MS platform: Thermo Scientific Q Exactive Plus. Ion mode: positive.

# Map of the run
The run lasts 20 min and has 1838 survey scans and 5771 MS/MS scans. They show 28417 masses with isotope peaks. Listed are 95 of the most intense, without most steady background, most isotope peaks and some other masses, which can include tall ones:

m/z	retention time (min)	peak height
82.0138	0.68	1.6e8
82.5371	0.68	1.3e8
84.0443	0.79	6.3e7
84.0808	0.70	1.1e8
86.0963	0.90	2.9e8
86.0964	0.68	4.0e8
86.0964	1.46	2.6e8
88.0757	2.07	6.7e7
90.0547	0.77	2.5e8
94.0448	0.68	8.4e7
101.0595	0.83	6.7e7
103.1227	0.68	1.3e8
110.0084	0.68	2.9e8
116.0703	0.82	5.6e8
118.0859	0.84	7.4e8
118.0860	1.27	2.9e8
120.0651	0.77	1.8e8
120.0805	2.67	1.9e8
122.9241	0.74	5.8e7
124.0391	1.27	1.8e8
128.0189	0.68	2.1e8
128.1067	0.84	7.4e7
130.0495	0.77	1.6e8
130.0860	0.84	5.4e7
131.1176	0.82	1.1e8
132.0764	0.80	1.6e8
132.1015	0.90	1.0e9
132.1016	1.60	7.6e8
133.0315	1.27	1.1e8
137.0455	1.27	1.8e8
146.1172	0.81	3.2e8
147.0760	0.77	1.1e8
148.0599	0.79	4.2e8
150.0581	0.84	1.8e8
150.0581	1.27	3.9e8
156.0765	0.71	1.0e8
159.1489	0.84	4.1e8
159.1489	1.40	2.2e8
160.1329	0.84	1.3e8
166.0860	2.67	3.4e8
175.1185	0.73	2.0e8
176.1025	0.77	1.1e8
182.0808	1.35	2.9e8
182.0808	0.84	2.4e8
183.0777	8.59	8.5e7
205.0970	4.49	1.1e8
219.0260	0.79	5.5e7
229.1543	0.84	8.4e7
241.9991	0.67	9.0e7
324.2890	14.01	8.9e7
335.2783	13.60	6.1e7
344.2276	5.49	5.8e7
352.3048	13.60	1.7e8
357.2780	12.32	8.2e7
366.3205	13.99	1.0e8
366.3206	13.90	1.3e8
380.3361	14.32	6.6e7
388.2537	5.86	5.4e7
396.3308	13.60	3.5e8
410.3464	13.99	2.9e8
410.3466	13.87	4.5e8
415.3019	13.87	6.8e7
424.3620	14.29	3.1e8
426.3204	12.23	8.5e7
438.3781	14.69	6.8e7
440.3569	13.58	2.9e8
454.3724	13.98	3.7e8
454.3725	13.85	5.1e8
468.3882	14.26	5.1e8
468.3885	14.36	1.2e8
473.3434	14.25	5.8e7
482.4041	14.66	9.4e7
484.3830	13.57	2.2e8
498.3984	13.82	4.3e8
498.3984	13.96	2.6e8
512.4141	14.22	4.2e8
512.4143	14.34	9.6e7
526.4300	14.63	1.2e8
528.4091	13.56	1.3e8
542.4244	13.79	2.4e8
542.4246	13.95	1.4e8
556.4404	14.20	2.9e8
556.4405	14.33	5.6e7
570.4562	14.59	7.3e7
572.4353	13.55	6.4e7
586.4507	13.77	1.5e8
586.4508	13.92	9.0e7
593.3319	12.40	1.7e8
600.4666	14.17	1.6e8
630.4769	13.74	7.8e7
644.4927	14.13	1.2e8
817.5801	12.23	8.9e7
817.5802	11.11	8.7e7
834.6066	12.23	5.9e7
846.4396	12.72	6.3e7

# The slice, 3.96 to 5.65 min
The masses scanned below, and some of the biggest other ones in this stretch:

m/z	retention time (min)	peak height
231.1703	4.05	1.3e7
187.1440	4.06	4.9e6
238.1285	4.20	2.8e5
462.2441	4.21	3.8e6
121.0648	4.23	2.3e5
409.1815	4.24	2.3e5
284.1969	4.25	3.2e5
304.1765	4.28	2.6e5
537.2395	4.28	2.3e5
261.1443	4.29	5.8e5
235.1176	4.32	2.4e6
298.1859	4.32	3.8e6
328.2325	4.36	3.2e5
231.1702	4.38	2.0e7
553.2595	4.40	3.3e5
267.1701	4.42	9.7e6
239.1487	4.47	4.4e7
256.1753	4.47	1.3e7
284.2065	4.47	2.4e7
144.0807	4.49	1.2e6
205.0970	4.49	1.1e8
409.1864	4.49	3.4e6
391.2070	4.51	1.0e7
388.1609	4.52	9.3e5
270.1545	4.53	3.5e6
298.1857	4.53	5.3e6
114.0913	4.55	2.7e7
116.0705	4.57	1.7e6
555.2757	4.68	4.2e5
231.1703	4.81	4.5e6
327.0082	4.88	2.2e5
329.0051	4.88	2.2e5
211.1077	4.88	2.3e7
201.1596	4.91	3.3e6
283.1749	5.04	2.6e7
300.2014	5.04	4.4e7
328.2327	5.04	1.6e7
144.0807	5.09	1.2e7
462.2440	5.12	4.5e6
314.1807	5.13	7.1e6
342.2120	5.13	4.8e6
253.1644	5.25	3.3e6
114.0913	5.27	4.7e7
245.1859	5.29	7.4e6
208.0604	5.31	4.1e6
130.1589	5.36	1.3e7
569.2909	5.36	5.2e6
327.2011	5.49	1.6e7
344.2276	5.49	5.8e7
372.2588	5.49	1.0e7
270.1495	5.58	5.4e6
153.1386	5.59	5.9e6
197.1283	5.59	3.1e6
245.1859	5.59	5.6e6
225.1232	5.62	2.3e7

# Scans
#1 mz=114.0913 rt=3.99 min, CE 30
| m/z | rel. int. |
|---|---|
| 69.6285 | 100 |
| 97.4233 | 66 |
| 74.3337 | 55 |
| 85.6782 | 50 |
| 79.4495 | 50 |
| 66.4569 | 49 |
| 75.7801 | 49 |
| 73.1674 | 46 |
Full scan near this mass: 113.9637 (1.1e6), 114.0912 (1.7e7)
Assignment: Tentative composition C6H12NO+. A better scan would help confirm this. Some main peaks are unassigned, so the spectrum may be mixed.

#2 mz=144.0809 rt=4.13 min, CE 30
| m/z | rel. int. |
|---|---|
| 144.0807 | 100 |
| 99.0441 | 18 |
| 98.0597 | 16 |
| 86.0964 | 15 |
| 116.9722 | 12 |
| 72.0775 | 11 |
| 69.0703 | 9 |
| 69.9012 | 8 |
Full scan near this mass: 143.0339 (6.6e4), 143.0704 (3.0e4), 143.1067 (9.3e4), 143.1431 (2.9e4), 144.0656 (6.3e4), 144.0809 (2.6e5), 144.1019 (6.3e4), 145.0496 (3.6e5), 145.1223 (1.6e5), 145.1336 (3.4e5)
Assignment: Composition C10H10N+; not identified further. A better scan would help confirm this.

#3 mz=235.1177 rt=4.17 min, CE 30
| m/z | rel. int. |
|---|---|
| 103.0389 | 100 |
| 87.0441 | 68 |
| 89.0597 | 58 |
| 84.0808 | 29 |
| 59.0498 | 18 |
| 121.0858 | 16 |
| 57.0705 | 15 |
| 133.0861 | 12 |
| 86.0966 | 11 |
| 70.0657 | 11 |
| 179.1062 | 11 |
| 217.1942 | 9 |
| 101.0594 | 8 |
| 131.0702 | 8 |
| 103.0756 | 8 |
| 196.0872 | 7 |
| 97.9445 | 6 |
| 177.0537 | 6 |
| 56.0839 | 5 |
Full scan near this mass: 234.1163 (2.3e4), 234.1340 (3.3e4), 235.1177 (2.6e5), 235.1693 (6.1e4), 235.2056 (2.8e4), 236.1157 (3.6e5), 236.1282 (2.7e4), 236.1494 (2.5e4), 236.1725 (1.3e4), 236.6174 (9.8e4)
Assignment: Neutral losses: C6H10O4 to 89.0597. Fragments with one fitting formula: 133.0861 C6H13O3+, 131.0702 C6H11O3+, 121.0858 C5H13O3+, 103.0756 C5H11O2+, 103.0389 C4H7O3+, 101.0594 C5H9O2+, 89.0597 C4H9O2+, 87.0441 C4H7O2+, 86.0966 C5H12N+, 84.0808 C5H10N+, 70.0657 C4H8N+, 57.0705 C4H9+. Often a marker: 89.0597 (polyethylene glycol unit), 84.0808 (lysine or pipecolate immonium); isomers are possible. No formula scored well. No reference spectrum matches.

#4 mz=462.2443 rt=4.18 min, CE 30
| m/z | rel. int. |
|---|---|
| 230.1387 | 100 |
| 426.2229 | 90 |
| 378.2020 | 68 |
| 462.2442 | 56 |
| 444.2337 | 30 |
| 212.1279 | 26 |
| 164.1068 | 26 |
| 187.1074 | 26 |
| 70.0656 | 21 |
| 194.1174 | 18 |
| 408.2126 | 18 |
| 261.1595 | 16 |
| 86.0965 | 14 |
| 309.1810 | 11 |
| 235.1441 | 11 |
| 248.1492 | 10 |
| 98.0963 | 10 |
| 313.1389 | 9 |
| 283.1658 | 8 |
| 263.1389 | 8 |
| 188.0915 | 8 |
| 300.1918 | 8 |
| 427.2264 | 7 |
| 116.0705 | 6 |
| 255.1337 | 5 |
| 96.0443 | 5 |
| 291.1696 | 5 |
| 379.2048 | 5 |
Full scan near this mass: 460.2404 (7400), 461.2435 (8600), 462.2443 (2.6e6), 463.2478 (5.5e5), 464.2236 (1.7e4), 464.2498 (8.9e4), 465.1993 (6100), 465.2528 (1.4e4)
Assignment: Ion C20H36N3O9+, likely [M+H]+ of C20H35N3O9; structure open. Confidence 0.94.
Assigned peaks:
- 70.0656 C4H8N+
- 86.0965 C5H12N+
- 96.0443 C5H6NO+
- 98.0963 C6H12N+
- 116.0705 C5H10NO2+
- 164.1068 C10H14NO+
- 187.1074 C8H15N2O3+
- 188.0915 C8H14NO4+
- 194.1174 C11H16NO2+
- 212.1279 C11H18NO3+
- 230.1387 C11H20NO4+
- 235.1441 C13H19N2O2+
- 248.1492 C11H22NO5+
- 255.1337 C12H19N2O4+
- 283.1658 C14H23N2O4+
- 300.1918 C14H26N3O4+
- 309.1810 C16H25N2O4+
- 313.1389 C14H21N2O6+
- 378.2020 C19H28N3O5+
- 408.2126 C20H30N3O6+ (loss of 3 H2O)
- 426.2229 C20H32N3O7+ (loss of 2 H2O)
- 444.2337 C20H34N3O8+ (loss of H2O)
- 462.2442 C20H36N3O9+ (precursor)
Possible structures for C20H35N3O9 [M+H]+ (probability):
- CCC(C)C(NCC(=O)C(O)C(O)C(O)CO)C(=O)N1CCCC1C(=O)NC(C)C(=O)O (in silico): 0.09
- CC(C)CC(NCC(=O)C(O)C(O)C(O)CO)C(=O)N1CCCC1C(=O)NC(C)C(=O)O (in silico): 0.09
- something else: 0.82

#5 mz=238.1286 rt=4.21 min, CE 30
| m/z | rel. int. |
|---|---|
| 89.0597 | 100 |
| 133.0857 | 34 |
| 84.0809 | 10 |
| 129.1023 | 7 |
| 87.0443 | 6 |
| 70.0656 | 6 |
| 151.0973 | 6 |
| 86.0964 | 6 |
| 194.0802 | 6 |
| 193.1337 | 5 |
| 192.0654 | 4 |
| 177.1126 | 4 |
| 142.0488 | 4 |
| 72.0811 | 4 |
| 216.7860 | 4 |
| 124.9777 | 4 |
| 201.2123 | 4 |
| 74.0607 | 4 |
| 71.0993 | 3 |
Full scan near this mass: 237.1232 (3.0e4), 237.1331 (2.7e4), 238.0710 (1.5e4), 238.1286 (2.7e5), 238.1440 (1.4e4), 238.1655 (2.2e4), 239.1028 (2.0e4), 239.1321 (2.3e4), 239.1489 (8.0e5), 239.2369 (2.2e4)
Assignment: Tentative composition C9H20NO6+. Confidence 0.77.
Assigned peaks:
- 70.0656 C4H8N+
- 84.0809 C5H10N+
- 86.0964 C5H12N+
- 87.0443 C4H7O2+
- 89.0597 C4H9O2+
- 133.0857 C6H13O3+
- 142.0488 C6H8NO3+
- 151.0973 C6H15O4+ (loss of C3H5NO2)
- 177.1126 C8H17O4+ (loss of CH3NO2)
Possible structures (probability):
- 2-[2-[2-(2-hydroxyethoxy)ethoxy]ethoxy]ethyl carbamate, NC(=O)OCCOCCOCCOCCO as [M+H]+: 0.17
- OCCOCCOCCOC1OC2OC12 as [M+NH4]+: 0.07
- something else: 0.76

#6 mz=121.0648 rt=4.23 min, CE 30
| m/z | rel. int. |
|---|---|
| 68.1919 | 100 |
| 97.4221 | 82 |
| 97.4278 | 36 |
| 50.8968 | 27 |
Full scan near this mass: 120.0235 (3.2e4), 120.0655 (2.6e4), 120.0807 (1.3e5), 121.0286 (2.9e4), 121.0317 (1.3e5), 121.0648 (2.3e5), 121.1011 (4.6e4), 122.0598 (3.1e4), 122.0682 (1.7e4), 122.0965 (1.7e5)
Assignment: Composition C8H9O+; not identified further. Possibly formed in the source. Some main peaks are unassigned, so the spectrum may be mixed.

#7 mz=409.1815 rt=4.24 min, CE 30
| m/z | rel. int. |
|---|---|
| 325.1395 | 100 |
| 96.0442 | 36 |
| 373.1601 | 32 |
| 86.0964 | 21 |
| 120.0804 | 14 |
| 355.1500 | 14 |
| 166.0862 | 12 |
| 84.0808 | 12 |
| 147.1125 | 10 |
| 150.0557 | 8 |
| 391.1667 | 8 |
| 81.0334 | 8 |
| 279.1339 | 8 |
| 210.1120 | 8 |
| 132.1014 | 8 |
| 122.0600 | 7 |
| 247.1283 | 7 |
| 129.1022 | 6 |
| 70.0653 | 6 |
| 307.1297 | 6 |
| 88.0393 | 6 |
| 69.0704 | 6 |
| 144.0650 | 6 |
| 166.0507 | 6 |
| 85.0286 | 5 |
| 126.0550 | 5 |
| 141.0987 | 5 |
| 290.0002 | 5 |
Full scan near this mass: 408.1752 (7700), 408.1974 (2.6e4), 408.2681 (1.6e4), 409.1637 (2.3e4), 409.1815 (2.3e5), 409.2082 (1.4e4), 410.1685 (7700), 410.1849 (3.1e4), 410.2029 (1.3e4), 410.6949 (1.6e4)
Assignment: Ion C16H29N2O10+, likely [M+H]+ of C16H28N2O10; structure open. Confidence 0.94.
Assigned peaks:
- 69.0704 C5H9+
- 70.0653 C4H8N+
- 81.0334 C5H5O+
- 84.0808 C5H10N+
- 85.0286 C4H5O2+
- 86.0964 C5H12N+
- 88.0393 C3H6NO2+
- 96.0442 C5H6NO+
- 120.0804 C8H10N+
- 122.0600 C7H8NO+
- 126.0550 C6H8NO2+
- 129.1022 C6H13N2O+
- 132.1014 C6H14NO2+
- 144.0650 C6H10NO3+
- 147.1125 C6H15N2O2+
- 150.0557 C8H8NO2+
- 166.0862 C9H12NO2+
- 210.1120 C11H16NO3+
- 247.1283 C10H19N2O5+
- 279.1339 C14H19N2O4+
- 307.1297 C15H19N2O5+
- 325.1395 C15H21N2O6+
- 355.1500 C16H23N2O7+ (loss of 3 H2O)
- 373.1601 C16H25N2O8+ (loss of 2 H2O)
Possible structures for C16H28N2O10 [M+H]+ (probability):
- N-(1-deoxyfructos-1-yl)-isoleucyl-aspartate, CCC(C)C(NCC1(O)OCC(O)C(O)C1O)C(=O)NC(CC(=O)O)C(=O)O: 0.11
- CC(C)CC(NC(=O)C(CC(=O)O)NCC(=O)C(O)C(O)C(O)CO)C(=O)O (in silico): 0.07
- something else: 0.82

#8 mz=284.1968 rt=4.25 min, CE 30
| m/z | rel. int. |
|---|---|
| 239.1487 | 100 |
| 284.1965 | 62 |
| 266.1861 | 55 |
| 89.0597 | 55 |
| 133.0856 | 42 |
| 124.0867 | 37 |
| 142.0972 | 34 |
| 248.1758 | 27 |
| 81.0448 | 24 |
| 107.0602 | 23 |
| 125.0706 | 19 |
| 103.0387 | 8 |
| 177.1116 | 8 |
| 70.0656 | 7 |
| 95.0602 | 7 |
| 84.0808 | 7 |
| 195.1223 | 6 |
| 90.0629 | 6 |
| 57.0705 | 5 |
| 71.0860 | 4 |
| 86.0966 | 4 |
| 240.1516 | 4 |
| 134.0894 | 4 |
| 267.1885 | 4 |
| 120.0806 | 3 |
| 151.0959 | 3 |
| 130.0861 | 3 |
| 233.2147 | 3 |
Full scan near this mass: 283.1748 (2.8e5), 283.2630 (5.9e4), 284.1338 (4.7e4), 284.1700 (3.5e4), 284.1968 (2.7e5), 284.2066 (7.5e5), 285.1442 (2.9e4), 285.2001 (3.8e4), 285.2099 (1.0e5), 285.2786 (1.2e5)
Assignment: Ion C14H26N3O3+, likely [M+H]+ of C14H25N3O3; structure open. Confidence 0.78. The spectrum may be mixed.
Assigned peaks:
- 57.0705 C4H9+
- 70.0656 C4H8N+
- 81.0448 C4H5N2+
- 84.0808 C5H10N+
- 95.0602 C5H7N2+
- 103.0387 C4H7O3+
- 107.0602 C6H7N2+
- 124.0867 C6H10N3+
- 125.0706 C6H9N2O+
- 142.0972 C6H12N3O+
- 248.1758 C14H22N3O+ (loss of 2 H2O)
- 266.1861 C14H24N3O2+ (loss of H2O)
- 284.1965 C14H26N3O3+ (precursor)

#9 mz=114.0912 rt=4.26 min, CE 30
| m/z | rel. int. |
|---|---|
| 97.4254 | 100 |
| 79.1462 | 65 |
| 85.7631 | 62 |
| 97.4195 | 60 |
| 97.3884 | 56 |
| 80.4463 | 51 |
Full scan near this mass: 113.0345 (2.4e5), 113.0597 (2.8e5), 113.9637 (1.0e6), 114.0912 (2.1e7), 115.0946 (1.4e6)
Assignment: Tentative composition C6H12NO+. A better scan would help confirm this. Some main peaks are unassigned, so the spectrum may be mixed.

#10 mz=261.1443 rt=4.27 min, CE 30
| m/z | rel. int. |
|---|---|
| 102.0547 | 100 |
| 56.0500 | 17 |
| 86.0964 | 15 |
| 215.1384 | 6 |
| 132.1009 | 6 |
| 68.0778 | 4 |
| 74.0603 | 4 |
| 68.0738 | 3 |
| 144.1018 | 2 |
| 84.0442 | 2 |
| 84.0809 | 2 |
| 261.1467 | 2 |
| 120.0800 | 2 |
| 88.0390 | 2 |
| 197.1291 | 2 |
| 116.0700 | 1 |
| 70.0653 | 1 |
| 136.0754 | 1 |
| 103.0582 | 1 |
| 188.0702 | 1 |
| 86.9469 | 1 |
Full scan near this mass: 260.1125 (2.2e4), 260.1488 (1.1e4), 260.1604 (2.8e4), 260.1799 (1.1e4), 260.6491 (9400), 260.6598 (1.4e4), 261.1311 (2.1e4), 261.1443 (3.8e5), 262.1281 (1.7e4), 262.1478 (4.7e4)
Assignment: Level 3: related to the [M+H]+ ion of Thr-Ile, CCC(C)C(NC(=O)C(N)C(C)O)C(=O)O, with +CO (+27.9949 Da). Ion C11H21N2O5+, neutral C11H20N2O5. The scaffold is a hypothesis.
Assigned peaks:
- 56.0500 C3H6N+
- 70.0653 C4H8N+
- 74.0603 C3H8NO+
- 84.0442 C4H6NO+
- 84.0809 C5H10N+
- 86.0964 C5H12N+
- 88.0390 C3H6NO2+
- 102.0547 C4H8NO2+
- 120.0800 C8H10N+
- 132.1009 C6H14NO2+
- 197.1291 C10H17N2O2+ (loss of CH2O2 + H2O)
- 215.1384 C10H19N2O3+ (loss of CH2O2)
- 261.1467 C11H21N2O5+ (precursor)

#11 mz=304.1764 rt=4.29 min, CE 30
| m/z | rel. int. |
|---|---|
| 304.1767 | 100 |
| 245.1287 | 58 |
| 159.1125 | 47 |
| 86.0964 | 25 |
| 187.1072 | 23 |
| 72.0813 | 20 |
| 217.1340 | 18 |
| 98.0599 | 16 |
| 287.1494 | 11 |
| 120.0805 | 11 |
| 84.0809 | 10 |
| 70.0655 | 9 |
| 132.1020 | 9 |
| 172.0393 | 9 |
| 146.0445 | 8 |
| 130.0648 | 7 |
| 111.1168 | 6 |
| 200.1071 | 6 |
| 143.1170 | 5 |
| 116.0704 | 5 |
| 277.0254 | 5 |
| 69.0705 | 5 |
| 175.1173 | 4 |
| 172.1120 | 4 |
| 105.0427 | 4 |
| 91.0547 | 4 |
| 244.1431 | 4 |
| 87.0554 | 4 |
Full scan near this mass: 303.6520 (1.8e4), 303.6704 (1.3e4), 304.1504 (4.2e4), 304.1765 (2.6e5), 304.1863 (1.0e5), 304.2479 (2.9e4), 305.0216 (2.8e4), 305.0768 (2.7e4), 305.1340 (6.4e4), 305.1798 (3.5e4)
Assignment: Ion C15H22N5O2+, likely [M+H]+ of C15H21N5O2; structure open. Confidence 0.82.
Assigned peaks:
- 69.0705 C5H9+
- 70.0655 C4H8N+
- 72.0813 C4H10N+
- 84.0809 C5H10N+
- 86.0964 C5H12N+
- 87.0554 C3H7N2O+
- 91.0547 C7H7+
- 98.0599 C5H8NO+
- 111.1168 C8H15+
- 116.0704 C5H10NO2+
- 120.0805 C8H10N+
- 130.0648 C9H8N+
- 132.1020 C6H14NO2+
- 143.1170 C7H15N2O+
- 159.1125 C7H15N2O2+
- 172.0393 C10H6NO2+
- 172.1120 C12H14N+
- 200.1071 C13H14NO+
- 217.1340 C13H17N2O+ (loss of C2H5N3O)
- 245.1287 C14H17N2O2+ (loss of CH5N3)
- 287.1494 C15H19N4O2+ (loss of NH3)
- 304.1767 C15H22N5O2+ (precursor)
Possible structures for C15H21N5O2 [M+H]+ (probability):
- N=C(N)NCCCC1NC(=O)C(Cc2ccccc2)NC1=O: 0.48
- something else: 0.52

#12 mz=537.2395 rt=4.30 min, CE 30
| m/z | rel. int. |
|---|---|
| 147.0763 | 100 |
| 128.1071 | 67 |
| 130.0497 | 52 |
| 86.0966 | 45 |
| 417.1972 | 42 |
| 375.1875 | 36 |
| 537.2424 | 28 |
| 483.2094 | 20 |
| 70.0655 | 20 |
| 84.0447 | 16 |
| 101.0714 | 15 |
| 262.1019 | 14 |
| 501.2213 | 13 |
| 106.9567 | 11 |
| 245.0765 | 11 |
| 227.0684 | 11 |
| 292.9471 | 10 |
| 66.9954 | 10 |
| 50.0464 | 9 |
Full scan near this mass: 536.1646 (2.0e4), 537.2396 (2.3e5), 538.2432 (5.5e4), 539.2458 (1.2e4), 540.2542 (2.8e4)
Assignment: Ion C21H37N4O12+, likely [M+H]+ of C21H36N4O12; structure open. Confidence 0.93.
Assigned peaks:
- 70.0655 C4H8N+
- 84.0447 C4H6NO+
- 86.0966 C5H12N+
- 101.0714 C4H9N2O+
- 128.1071 C7H14NO+
- 130.0497 C5H8NO3+
- 147.0763 C5H11N2O3+
- 227.0684 C12H9N3O2+•
- 245.0765 C9H13N2O6+
- 375.1875 C15H27N4O7+
- 483.2094 C21H31N4O9+ (loss of 3 H2O)
- 537.2424 C21H37N4O12+ (precursor)

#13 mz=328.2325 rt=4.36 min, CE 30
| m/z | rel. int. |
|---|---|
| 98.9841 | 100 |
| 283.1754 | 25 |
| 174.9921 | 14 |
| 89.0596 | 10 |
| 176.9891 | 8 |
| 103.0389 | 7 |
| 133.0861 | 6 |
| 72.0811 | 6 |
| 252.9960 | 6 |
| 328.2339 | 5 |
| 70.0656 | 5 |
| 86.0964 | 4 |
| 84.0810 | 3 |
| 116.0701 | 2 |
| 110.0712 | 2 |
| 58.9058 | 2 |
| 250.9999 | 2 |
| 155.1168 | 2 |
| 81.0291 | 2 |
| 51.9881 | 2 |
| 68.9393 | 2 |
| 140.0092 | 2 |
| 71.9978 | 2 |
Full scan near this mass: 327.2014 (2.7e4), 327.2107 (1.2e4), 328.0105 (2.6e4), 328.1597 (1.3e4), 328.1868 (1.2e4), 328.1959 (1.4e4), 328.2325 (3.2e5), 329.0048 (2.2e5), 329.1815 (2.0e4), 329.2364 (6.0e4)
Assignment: Neutral losses: C2H7N to 283.1754. Fragments with one fitting formula: 103.0389 C4H7O3+, 89.0596 C4H9O2+, 72.0811 C4H10N+. No formula scored well. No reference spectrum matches.

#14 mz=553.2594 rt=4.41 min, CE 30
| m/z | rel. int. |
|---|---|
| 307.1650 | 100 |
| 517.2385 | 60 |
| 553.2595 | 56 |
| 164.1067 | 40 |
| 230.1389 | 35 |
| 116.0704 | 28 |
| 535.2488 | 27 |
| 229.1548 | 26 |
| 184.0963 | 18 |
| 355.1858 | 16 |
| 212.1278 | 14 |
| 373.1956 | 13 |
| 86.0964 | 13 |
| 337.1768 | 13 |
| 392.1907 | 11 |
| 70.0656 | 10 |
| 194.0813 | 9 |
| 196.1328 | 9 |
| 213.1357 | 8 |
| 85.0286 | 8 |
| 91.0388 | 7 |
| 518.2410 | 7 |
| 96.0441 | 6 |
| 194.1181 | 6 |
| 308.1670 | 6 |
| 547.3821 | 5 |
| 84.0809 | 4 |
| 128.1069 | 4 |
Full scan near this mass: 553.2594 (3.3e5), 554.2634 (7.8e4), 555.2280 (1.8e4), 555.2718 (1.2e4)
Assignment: Tentative composition C23H41N2O13+. Confidence 0.52.
Assigned peaks:
- 70.0656 C4H8N+
- 84.0809 C5H10N+
- 85.0286 C4H5O2+
- 86.0964 C5H12N+
- 91.0388 C3H7O3+
- 96.0441 C5H6NO+
- 116.0704 C5H10NO2+
- 128.1069 C7H14NO+
- 164.1067 C10H14NO+
- 184.0963 C9H14NO3+
- 194.0813 C10H12NO3+
- 194.1181 C11H16NO2+
- 196.1328 C11H18NO2+
- 212.1278 C11H18NO3+
- 229.1548 C11H21N2O3+
- 230.1389 C11H20NO4+
- 355.1858 C17H27N2O6+
- 373.1956 C17H29N2O7+
- 392.1907 C17H30NO9+
- 517.2385 C23H37N2O11+ (loss of 2 H2O)
- 535.2488 C23H39N2O12+ (loss of H2O)
- 553.2595 C23H41N2O13+ (precursor)

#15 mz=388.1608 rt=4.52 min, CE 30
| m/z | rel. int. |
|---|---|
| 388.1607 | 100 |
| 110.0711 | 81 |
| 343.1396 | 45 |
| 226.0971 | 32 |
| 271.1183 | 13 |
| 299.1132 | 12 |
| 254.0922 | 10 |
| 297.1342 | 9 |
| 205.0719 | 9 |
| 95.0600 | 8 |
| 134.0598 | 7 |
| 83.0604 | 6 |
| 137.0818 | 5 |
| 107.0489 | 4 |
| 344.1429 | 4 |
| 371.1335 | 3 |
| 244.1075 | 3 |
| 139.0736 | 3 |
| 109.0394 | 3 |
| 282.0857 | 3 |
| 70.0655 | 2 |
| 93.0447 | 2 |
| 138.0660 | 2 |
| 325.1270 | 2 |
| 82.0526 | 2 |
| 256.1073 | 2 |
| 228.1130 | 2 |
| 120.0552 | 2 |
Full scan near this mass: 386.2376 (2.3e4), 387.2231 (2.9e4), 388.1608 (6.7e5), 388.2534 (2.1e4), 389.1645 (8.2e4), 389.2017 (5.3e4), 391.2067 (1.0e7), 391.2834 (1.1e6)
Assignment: Composition C18H22N5O5+; not identified further. Confidence 0.96.
Assigned peaks:
- 83.0604 C4H7N2+
- 95.0600 C5H7N2+
- 107.0489 C7H7O+
- 110.0711 C5H8N3+
- 134.0598 C8H8NO+
- 137.0818 C6H9N4+
- 205.0719 C9H9N4O2+
- 226.0971 C13H12N3O+
- 254.0922 C14H12N3O2+
- 271.1183 C14H15N4O2+
- 297.1342 C16H17N4O2+ (loss of C2H5NO3)
- 299.1132 C15H15N4O3+ (loss of C3H7NO2)
- 343.1396 C17H19N4O4+ (loss of CH3NO)
- 388.1607 C18H22N5O5+ (precursor)

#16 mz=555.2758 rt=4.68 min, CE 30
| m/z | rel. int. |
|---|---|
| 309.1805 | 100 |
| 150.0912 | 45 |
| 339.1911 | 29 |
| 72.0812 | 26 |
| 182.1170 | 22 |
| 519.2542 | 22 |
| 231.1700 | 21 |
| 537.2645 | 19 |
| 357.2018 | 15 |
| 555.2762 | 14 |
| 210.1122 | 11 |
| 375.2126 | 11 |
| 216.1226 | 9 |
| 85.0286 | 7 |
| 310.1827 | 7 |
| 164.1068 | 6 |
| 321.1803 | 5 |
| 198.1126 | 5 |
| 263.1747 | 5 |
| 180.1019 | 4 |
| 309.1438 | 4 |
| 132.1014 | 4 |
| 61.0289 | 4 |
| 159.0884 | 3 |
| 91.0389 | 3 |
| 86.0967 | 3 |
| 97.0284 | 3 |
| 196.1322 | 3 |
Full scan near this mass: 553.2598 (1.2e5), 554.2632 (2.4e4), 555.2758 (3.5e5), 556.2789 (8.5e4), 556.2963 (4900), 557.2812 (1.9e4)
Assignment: Neutral losses: H2O to 537.2645, 2 H2O to 519.2542, C6H12O6 to 375.2126, C12H20O10 to 231.1700. Fragments with one fitting formula: 164.1068 C10H14NO+, 150.0912 C9H12NO+, 85.0286 C4H5O2+, 72.0812 C4H10N+. No formula scored well. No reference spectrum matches.

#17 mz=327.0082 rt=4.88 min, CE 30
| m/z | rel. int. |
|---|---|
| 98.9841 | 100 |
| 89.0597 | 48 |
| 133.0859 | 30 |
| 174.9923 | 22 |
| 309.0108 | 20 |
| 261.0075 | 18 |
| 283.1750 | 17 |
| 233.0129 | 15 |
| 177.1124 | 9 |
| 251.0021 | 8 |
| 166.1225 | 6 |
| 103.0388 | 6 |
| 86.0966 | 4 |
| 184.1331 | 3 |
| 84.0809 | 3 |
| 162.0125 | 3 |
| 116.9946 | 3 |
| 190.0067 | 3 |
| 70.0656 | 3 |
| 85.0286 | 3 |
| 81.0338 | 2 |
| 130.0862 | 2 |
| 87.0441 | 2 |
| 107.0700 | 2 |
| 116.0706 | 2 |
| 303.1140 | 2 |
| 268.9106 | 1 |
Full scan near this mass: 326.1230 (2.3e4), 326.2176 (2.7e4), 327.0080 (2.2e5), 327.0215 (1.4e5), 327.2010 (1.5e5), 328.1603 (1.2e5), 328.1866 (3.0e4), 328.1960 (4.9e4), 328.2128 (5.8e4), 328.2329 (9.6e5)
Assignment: Ion C9H19Cl3O4P+, likely [M+H]+ of C9H18Cl3O4P; structure open. The spectrum may be mixed.

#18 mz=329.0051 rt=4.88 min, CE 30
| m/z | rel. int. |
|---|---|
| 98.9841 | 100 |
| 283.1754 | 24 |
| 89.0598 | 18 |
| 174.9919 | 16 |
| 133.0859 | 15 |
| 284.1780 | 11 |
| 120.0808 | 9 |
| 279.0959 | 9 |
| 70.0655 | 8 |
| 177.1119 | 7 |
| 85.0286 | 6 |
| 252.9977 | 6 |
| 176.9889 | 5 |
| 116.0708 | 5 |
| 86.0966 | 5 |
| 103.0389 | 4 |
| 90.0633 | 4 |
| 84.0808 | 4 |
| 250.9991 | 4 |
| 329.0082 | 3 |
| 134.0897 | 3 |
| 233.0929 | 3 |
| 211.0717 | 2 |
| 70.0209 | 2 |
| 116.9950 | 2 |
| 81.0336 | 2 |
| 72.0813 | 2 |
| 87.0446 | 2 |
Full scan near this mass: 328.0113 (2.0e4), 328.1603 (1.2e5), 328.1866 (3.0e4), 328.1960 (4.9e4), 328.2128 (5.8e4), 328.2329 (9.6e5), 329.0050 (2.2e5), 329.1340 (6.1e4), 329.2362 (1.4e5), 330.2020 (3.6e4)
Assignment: Tentative composition C9H19Cl3O4P+. What was isolated is the M+2 isotope of that ion. Confidence 0.74. The spectrum may be mixed.

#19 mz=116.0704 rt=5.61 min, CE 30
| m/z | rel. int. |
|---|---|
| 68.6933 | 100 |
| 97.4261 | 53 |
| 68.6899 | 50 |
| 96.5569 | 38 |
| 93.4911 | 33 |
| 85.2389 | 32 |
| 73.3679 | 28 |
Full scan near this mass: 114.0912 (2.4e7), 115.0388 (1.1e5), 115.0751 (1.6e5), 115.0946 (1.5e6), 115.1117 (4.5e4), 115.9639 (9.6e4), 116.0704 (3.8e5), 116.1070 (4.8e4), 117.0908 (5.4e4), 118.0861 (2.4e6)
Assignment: Tentative composition C5H10NO2+. A better scan would help confirm this. Some main peaks are unassigned, so the spectrum may be mixed.

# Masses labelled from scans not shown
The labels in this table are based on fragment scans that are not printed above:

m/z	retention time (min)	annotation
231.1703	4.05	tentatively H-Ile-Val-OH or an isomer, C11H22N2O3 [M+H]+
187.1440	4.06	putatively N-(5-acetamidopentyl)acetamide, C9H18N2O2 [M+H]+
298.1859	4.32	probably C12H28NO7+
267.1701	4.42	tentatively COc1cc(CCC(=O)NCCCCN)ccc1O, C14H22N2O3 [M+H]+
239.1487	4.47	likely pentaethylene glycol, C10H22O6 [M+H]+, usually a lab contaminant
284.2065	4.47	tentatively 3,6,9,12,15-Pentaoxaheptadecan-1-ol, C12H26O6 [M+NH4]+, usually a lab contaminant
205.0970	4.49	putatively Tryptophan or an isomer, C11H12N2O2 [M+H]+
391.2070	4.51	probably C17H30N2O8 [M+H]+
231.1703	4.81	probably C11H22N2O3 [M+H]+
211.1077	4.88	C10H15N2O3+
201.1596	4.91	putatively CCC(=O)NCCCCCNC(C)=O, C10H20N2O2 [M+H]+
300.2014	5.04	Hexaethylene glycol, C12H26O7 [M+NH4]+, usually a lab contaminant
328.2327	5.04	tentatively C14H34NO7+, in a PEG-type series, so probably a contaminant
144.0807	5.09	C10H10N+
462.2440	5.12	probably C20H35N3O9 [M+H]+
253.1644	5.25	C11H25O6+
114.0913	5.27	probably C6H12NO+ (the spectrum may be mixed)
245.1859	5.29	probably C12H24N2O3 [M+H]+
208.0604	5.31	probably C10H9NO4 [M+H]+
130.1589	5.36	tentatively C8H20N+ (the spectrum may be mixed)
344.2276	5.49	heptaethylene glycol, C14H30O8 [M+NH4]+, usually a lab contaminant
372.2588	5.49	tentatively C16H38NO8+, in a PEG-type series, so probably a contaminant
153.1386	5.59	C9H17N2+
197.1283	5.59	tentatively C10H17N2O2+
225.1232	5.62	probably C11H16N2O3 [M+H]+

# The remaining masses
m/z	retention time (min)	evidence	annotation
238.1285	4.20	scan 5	tentatively C9H20NO6+
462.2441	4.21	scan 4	probably C20H35N3O9 [M+H]+
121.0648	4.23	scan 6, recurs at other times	probably C8H9O+ (the spectrum may be mixed) (perhaps background, or a peak's tail)
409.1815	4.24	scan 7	probably C16H28N2O10 [M+H]+
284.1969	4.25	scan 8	probably C14H25N3O3 [M+H]+ (the spectrum may be mixed)
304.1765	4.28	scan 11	probably C15H21N5O2 [M+H]+
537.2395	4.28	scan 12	probably C21H36N4O12 [M+H]+
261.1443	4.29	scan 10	probably C11H20N2O5 [M+H]+
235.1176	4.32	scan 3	unassigned
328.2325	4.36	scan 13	unassigned
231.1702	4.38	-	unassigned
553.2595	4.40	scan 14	tentatively C23H41N2O13+
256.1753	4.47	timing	probably [M+NH4]+ of the molecule that gives 239.1487 (likely pentaethylene glycol), usually a lab contaminant
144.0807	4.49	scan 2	probably C10H10N+
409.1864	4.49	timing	probably [2M+H]+ of the molecule that gives 205.0970 (putatively Tryptophan or an isomer)
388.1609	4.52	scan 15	C18H22N5O5+
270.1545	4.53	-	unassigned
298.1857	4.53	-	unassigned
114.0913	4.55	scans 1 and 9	tentatively C6H12NO+ (the spectrum may be mixed)
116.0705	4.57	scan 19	tentatively C5H10NO2+ (the spectrum may be mixed)
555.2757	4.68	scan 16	unassigned
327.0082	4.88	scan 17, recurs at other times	probably C9H18Cl3O4P [M+H]+ (the spectrum may be mixed) (perhaps background, or a peak's tail)
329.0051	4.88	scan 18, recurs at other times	perhaps an isotope peak of C9H19Cl3O4P+ (perhaps background, or a peak's tail)
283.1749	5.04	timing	probably [M+H]+ of the molecule that gives 300.2014 (Hexaethylene glycol), usually a lab contaminant
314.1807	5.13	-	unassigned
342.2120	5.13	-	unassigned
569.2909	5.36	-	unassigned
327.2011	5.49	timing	probably [M+H]+ of the molecule that gives 344.2276 (heptaethylene glycol), usually a lab contaminant
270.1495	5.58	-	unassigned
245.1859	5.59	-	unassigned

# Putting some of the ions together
- At 4.47 min, 2 masses probably come from one molecule, likely pentaethylene glycol (C10H22O6), usually a lab contaminant: 239.1487 [M+H]+ and 256.1753 [M+NH4]+.
- At 4.49 min, 2 masses probably come from one molecule, putatively Tryptophan or an isomer (C11H12N2O2): 205.0970 [M+H]+ and 409.1864 [2M+H]+.
- At 5.04 min, 2 masses probably come from one molecule, Hexaethylene glycol (C12H26O7), usually a lab contaminant: 300.2014 [M+NH4]+ and 283.1749 [M+H]+.
- At 5.49 min, 2 masses probably come from one molecule, heptaethylene glycol (C14H30O8), usually a lab contaminant: 344.2276 [M+NH4]+ and 327.2011 [M+H]+.